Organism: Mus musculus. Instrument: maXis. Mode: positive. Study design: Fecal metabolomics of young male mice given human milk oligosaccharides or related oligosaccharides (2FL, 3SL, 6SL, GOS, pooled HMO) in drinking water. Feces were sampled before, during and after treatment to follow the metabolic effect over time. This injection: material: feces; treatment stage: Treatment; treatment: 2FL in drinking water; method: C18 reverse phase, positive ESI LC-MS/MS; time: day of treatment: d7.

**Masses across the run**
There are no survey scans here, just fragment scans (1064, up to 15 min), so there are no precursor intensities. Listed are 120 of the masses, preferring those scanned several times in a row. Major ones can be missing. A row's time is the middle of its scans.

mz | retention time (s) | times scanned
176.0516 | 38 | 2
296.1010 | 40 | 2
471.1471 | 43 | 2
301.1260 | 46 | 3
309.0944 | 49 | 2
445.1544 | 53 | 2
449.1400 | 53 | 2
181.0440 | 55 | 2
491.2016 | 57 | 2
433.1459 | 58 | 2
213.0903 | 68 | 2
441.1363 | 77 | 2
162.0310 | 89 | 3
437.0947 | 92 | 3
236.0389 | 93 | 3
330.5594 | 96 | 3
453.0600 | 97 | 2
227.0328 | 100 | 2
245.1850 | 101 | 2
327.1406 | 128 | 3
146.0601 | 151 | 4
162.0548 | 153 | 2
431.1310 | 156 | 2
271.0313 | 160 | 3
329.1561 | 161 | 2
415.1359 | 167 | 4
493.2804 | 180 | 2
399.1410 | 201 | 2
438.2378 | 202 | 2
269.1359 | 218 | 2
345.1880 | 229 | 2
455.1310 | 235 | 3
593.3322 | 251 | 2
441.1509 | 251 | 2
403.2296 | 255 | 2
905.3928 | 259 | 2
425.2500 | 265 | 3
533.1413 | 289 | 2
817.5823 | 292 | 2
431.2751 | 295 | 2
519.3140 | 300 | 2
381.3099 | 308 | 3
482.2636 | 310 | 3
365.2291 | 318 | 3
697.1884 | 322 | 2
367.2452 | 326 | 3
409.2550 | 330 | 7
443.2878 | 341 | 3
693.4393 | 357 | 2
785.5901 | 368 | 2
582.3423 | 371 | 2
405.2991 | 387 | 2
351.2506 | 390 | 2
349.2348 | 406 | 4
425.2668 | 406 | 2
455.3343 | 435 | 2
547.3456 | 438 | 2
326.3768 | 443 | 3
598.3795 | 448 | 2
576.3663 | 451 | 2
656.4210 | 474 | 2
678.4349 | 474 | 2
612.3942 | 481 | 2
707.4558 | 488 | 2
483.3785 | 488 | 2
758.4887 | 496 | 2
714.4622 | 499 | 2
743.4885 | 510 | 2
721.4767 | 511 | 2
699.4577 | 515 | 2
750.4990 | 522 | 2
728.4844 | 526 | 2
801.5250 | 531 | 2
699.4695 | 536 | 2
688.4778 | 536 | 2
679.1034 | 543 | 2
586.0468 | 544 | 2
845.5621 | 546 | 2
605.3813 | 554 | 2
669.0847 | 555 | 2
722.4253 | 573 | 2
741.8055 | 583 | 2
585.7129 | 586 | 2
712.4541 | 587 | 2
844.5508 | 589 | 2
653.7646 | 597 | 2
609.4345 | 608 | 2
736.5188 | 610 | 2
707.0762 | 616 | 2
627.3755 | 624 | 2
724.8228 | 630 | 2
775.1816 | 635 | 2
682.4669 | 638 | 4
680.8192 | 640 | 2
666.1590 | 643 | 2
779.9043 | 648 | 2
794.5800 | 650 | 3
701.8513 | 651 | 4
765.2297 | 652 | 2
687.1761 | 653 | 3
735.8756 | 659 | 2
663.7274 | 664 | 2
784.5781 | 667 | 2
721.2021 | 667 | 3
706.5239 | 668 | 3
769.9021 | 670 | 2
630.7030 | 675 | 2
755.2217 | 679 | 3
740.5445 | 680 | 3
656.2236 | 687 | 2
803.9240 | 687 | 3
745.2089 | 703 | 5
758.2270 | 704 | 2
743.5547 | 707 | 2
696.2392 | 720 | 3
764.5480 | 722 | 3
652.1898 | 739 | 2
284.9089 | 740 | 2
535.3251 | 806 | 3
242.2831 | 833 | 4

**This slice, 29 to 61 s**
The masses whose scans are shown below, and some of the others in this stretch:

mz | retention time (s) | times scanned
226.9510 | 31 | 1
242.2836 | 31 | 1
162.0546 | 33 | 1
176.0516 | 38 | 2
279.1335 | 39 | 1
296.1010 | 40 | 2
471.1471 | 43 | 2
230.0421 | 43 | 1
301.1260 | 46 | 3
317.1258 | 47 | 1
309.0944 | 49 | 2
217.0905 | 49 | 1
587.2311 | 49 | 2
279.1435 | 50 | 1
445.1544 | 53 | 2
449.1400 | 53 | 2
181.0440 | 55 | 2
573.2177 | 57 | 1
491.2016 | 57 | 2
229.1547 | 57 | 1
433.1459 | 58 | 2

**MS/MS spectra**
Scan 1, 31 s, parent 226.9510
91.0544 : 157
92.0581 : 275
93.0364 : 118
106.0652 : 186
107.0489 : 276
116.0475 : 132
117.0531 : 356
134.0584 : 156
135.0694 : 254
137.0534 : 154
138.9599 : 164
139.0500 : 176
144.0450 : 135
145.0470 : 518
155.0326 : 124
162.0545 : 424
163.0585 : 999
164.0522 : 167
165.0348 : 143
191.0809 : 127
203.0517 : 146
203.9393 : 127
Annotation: No formula scored well. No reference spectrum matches.

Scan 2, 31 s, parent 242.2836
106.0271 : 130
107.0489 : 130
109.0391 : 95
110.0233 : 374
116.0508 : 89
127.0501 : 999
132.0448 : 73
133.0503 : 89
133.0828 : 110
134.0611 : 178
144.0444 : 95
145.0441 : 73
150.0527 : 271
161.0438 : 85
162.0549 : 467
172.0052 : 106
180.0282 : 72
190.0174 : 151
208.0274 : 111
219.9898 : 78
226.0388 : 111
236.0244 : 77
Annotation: Best ion formula, uncertain: C16H36N+. Some main peaks are unassigned, so the spectrum may be mixed.

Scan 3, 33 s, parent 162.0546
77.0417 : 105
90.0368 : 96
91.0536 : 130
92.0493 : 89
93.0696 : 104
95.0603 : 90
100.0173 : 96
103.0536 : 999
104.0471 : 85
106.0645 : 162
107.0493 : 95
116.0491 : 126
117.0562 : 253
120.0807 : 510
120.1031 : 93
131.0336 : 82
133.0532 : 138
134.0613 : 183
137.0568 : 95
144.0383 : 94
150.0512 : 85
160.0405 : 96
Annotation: Ion C9H8NO2+, likely [M+H]+ of C9H7NO2; structure open.
Peaks: 116.0491 C8H6N+ | 107.0493 C7H7O+ | 106.0645 C7H8N+ | 103.0536 C8H7+ | 92.0493 C6H6N+ | 91.0536 C7H7+

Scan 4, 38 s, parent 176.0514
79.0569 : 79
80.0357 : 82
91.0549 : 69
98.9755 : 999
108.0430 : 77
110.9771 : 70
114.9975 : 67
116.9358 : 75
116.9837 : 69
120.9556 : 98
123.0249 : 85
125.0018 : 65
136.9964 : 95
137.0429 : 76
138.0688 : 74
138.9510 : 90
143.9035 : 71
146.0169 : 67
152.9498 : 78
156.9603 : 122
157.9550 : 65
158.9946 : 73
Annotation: No formula scored well. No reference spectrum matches.

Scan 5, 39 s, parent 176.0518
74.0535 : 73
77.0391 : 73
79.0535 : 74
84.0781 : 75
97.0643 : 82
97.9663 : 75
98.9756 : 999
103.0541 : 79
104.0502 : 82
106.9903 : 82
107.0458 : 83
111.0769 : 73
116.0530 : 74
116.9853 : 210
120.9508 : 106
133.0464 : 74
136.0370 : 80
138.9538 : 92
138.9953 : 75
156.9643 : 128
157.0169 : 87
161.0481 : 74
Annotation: Low-mass fragments fit 104.0502 C7H6N+, 103.0541 C8H7+, 77.0391 C6H5+. No formula scored well. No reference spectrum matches.

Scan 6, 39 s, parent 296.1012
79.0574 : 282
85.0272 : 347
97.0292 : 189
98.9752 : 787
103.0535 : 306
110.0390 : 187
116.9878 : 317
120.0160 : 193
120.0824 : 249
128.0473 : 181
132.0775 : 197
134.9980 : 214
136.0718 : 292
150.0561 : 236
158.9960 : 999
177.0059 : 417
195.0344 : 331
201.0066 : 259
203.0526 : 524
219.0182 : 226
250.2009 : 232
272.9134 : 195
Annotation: Low-mass fragments fit 103.0535 C8H7+. No formula scored well. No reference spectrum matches.

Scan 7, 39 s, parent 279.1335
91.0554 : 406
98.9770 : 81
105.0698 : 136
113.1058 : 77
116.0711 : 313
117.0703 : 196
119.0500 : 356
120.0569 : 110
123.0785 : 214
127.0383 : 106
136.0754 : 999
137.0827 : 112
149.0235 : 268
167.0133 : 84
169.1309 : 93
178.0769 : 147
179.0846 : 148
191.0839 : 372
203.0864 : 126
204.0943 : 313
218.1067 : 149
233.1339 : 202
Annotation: Best ion formula, uncertain: C14H19N2O4+. Class: Carboxylic acids and derivatives.
Peaks: 149.0235 C8H5O3+ | 137.0827 C8H11NO+• | 136.0754 C8H10NO+ | 127.0383 C6H7O3+ | 120.0569 C8H8O+• | 119.0500 C8H7O+ | 117.0703 C9H9+ | 116.0711 C5H10NO2+ | 105.0698 C8H9+

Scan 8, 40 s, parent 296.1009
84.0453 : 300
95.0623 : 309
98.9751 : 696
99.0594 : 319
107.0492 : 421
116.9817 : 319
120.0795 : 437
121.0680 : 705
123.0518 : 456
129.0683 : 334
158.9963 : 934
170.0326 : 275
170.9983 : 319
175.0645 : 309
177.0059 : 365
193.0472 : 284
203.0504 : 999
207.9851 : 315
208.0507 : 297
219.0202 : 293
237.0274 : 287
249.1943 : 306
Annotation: Losses from the precursor: C3H9N to 237.0274. Low-mass fragments fit 107.0492 C7H7O+. No formula scored well. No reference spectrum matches.

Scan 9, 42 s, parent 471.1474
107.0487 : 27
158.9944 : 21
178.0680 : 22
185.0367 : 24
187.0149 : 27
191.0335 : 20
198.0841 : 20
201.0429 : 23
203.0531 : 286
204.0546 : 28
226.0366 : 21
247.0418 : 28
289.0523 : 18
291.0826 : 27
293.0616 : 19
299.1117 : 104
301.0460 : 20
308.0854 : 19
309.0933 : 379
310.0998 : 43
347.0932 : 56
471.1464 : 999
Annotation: Ion C19H28NaO12+, likely [M+Na]+ of C19H28O12; structure open.
Peaks: 471.1464 C19H28NaO12+ (precursor) | 347.0932 C12H20NaO10+ | 309.0933 C13H18NaO7+ | 299.1117 C14H19O7+ | 293.0616 C12H14NaO7+ | 291.0826 C13H16NaO6+ | 289.0523 C9H14NaO9+ | 247.0418 C7H12NaO8+ | 203.0531 C6H12NaO6+ | 191.0335 C10H7O4+ | 107.0487 C7H7O+

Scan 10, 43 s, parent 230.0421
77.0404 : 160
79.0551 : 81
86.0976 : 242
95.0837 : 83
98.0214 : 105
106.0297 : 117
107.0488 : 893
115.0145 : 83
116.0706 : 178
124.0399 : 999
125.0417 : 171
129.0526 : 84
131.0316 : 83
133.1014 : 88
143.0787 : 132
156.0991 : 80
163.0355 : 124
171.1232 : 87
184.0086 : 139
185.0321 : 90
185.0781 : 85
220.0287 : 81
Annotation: The ion is C10H9NNaO4+. Another ion of the same compound would help confirm this.
Peaks: 163.0355 C7H8NaO3+ | 124.0399 C6H6NO2+ | 115.0145 C6H4NaO+ | 107.0488 C7H7O+ | 98.0214 C2H5NNaO2+ | 79.0551 C6H7+

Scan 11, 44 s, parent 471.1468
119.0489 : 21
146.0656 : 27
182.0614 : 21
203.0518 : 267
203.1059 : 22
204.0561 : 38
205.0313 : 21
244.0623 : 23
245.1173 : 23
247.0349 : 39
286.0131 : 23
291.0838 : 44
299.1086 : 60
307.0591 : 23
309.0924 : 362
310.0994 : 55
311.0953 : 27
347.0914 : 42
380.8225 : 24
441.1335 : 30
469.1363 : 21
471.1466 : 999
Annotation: Ion C19H28NaO12+, likely [M+Na]+ of C19H28O12; structure open.

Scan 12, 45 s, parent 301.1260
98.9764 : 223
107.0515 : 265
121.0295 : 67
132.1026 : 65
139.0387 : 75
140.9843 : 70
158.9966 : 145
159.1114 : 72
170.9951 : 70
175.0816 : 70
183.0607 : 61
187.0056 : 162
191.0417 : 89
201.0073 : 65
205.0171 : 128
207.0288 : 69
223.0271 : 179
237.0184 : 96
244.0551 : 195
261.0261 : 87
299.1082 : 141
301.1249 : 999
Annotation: Low-mass fragments fit 139.0387 C7H7O3+, 132.1026 C6H14NO2+. No formula scored well. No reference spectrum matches.

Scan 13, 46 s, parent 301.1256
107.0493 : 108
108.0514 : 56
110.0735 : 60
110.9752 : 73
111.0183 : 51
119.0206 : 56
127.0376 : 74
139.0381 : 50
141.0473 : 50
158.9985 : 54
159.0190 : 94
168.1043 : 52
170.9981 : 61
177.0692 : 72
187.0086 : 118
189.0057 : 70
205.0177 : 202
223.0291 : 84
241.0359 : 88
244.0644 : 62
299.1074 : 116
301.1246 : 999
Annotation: Low-mass fragments fit 111.0183 C4H3N2O2+, 107.0493 C7H7O+. No formula scored well. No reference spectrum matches.

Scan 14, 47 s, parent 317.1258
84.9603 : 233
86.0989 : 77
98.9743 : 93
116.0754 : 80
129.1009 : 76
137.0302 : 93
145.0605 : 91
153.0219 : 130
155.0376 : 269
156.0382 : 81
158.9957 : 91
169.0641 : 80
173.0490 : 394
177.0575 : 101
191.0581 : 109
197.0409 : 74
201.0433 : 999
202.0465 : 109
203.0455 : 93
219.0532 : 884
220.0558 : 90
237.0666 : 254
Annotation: Best ion formula, uncertain: C14H22ClN2O4+.
Peaks: 237.0666 C13H14ClO2+ | 219.0532 C8H12ClN2O3+ | 201.0433 C8H10ClN2O2+ | 191.0581 C7H12ClN2O2+ | 169.0641 C12H9O+ | 158.9957 C5H4ClN2O2+ | 155.0376 C7H8ClN2+ | 153.0219 C7H6ClN2+ | 145.0605 C5H9N2O3+ | 98.9743 C3ClN2+

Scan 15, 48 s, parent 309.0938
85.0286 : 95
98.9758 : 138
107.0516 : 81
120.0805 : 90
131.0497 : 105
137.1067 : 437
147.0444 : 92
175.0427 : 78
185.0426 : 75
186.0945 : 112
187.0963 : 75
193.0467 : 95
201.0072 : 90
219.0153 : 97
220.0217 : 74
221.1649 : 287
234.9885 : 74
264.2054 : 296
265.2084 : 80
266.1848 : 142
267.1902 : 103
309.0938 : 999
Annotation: Low-mass fragments fit 120.0805 C8H10N+, 85.0286 C4H5O2+. Often a marker: 120.0805 (phenylalanine immonium); isomers are possible. No formula scored well. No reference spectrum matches.

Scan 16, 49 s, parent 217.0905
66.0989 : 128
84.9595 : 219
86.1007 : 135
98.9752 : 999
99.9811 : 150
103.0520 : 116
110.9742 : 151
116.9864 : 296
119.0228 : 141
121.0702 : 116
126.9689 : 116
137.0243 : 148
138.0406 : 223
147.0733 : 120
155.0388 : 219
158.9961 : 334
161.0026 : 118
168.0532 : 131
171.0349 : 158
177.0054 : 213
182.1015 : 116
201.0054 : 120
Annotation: No formula scored well. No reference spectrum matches.

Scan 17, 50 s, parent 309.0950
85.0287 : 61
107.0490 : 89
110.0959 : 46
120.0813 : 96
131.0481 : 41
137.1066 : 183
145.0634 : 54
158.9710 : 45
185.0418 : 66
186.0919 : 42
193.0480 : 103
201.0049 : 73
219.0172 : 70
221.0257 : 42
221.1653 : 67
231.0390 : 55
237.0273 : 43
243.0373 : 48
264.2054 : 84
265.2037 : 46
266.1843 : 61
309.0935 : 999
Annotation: Low-mass fragments fit 120.0813 C8H10N+, 107.0490 C7H7O+, 85.0287 C4H5O2+. Often a marker: 120.0813 (phenylalanine immonium); isomers are possible. No formula scored well. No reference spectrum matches.

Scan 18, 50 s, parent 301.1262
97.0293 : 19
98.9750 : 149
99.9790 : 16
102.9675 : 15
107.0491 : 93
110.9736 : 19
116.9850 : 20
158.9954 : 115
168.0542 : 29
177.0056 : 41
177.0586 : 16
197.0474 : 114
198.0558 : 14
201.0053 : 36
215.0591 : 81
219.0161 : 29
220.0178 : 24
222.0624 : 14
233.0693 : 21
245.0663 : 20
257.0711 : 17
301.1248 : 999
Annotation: Best ion formula, uncertain: C12H22NaO7+. Another ion of the same compound would help confirm this.

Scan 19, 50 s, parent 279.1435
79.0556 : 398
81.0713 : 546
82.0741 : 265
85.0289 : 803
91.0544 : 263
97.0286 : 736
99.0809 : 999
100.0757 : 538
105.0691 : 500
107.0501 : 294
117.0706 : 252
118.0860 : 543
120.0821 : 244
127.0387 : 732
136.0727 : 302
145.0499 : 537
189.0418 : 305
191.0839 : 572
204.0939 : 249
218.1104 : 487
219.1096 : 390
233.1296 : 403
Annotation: Losses from the precursor: C6H12O6 to 99.0809. Low-mass fragments fit 118.0860 C5H12NO2+, 100.0757 C5H10NO+, 99.0809 C6H11O+, 97.0286 C5H5O2+, 91.0544 C7H7+, 85.0289 C4H5O2+. Often a marker: 91.0544 (benzyl or tropylium); isomers are possible. No formula scored well. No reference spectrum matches.

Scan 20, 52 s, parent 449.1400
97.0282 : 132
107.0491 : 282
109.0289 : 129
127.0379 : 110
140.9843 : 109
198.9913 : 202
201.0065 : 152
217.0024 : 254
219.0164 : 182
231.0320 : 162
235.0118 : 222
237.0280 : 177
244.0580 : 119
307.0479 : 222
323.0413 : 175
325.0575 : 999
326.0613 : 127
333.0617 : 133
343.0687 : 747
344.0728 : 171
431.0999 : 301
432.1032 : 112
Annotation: Low-mass fragments fit 109.0289 C6H5O2+, 107.0491 C7H7O+, 97.0282 C5H5O2+. No formula scored well. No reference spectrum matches.

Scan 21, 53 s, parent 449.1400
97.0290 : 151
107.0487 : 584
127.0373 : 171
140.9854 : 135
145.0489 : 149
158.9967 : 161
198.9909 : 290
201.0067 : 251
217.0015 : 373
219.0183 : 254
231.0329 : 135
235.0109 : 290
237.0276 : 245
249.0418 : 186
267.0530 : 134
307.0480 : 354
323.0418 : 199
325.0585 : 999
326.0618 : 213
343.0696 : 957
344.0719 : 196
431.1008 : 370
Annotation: Low-mass fragments fit 97.0290 C5H5O2+. No formula scored well. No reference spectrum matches.

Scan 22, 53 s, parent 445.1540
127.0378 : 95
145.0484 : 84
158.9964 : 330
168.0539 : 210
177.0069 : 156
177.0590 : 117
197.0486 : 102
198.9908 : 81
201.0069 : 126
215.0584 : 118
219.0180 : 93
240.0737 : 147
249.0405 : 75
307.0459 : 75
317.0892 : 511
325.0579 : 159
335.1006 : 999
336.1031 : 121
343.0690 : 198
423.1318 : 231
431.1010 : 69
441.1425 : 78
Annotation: No formula scored well. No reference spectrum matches.

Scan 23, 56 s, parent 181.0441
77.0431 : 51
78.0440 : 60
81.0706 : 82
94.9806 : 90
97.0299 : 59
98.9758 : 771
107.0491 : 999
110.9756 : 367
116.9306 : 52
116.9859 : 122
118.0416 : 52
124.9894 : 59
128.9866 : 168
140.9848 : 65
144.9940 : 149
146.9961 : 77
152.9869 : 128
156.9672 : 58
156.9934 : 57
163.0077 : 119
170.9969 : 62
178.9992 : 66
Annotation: Low-mass fragments fit 107.0491 C7H7O+, 81.0706 C6H9+. No formula scored well. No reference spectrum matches.

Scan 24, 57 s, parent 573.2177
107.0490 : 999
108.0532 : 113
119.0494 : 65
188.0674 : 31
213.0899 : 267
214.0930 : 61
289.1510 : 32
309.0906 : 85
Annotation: Best ion formula, uncertain: C26H37O14+.
Peaks: 309.0906 C22H13O2+ | 213.0899 C14H13O2+ | 119.0494 C8H7O+ | 107.0490 C7H7O+

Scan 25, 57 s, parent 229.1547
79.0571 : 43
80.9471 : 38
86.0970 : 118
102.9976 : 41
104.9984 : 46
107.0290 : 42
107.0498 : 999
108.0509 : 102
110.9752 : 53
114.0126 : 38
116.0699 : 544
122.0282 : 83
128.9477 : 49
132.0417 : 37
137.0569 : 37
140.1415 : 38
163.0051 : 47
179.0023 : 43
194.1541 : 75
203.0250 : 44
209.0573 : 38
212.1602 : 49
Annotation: Ion C11H21N2O3+, likely [M+H]+ of C11H20N2O3; structure open. A better scan would help confirm this.
Peaks: 116.0699 C5H10NO2+ | 107.0498 C7H7O+ | 86.0970 C5H12N+

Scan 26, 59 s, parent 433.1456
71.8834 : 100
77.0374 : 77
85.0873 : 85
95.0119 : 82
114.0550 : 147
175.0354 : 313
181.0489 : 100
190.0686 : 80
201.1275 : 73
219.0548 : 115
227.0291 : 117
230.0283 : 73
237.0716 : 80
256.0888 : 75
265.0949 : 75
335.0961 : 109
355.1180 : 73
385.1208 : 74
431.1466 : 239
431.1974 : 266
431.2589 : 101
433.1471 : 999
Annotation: Low-mass fragments fit 114.0550 C5H8NO2+, 95.0119 C5H3O2+. No formula scored well. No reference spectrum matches.

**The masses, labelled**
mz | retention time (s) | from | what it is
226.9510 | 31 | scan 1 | not assigned
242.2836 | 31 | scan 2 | tentatively C16H36N+ (the spectrum may be mixed)
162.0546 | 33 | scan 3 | probably C9H7NO2 [M+H]+
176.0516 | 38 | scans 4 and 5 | not assigned
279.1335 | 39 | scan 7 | tentatively C14H19N2O4+
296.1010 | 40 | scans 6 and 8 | not assigned
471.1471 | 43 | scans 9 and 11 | probably C19H28O12 [M+Na]+
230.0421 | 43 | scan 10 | probably C10H9NNaO4+
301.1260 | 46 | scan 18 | tentatively C12H22NaO7+
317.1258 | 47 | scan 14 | tentatively C14H22ClN2O4+
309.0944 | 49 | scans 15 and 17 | not assigned
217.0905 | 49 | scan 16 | not assigned
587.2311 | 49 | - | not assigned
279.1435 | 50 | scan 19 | not assigned
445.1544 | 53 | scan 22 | not assigned
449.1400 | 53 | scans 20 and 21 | not assigned
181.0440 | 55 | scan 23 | not assigned
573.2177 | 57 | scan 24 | tentatively C26H37O14+
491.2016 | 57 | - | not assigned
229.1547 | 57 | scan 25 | probably C11H20N2O3 [M+H]+
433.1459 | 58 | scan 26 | not assigned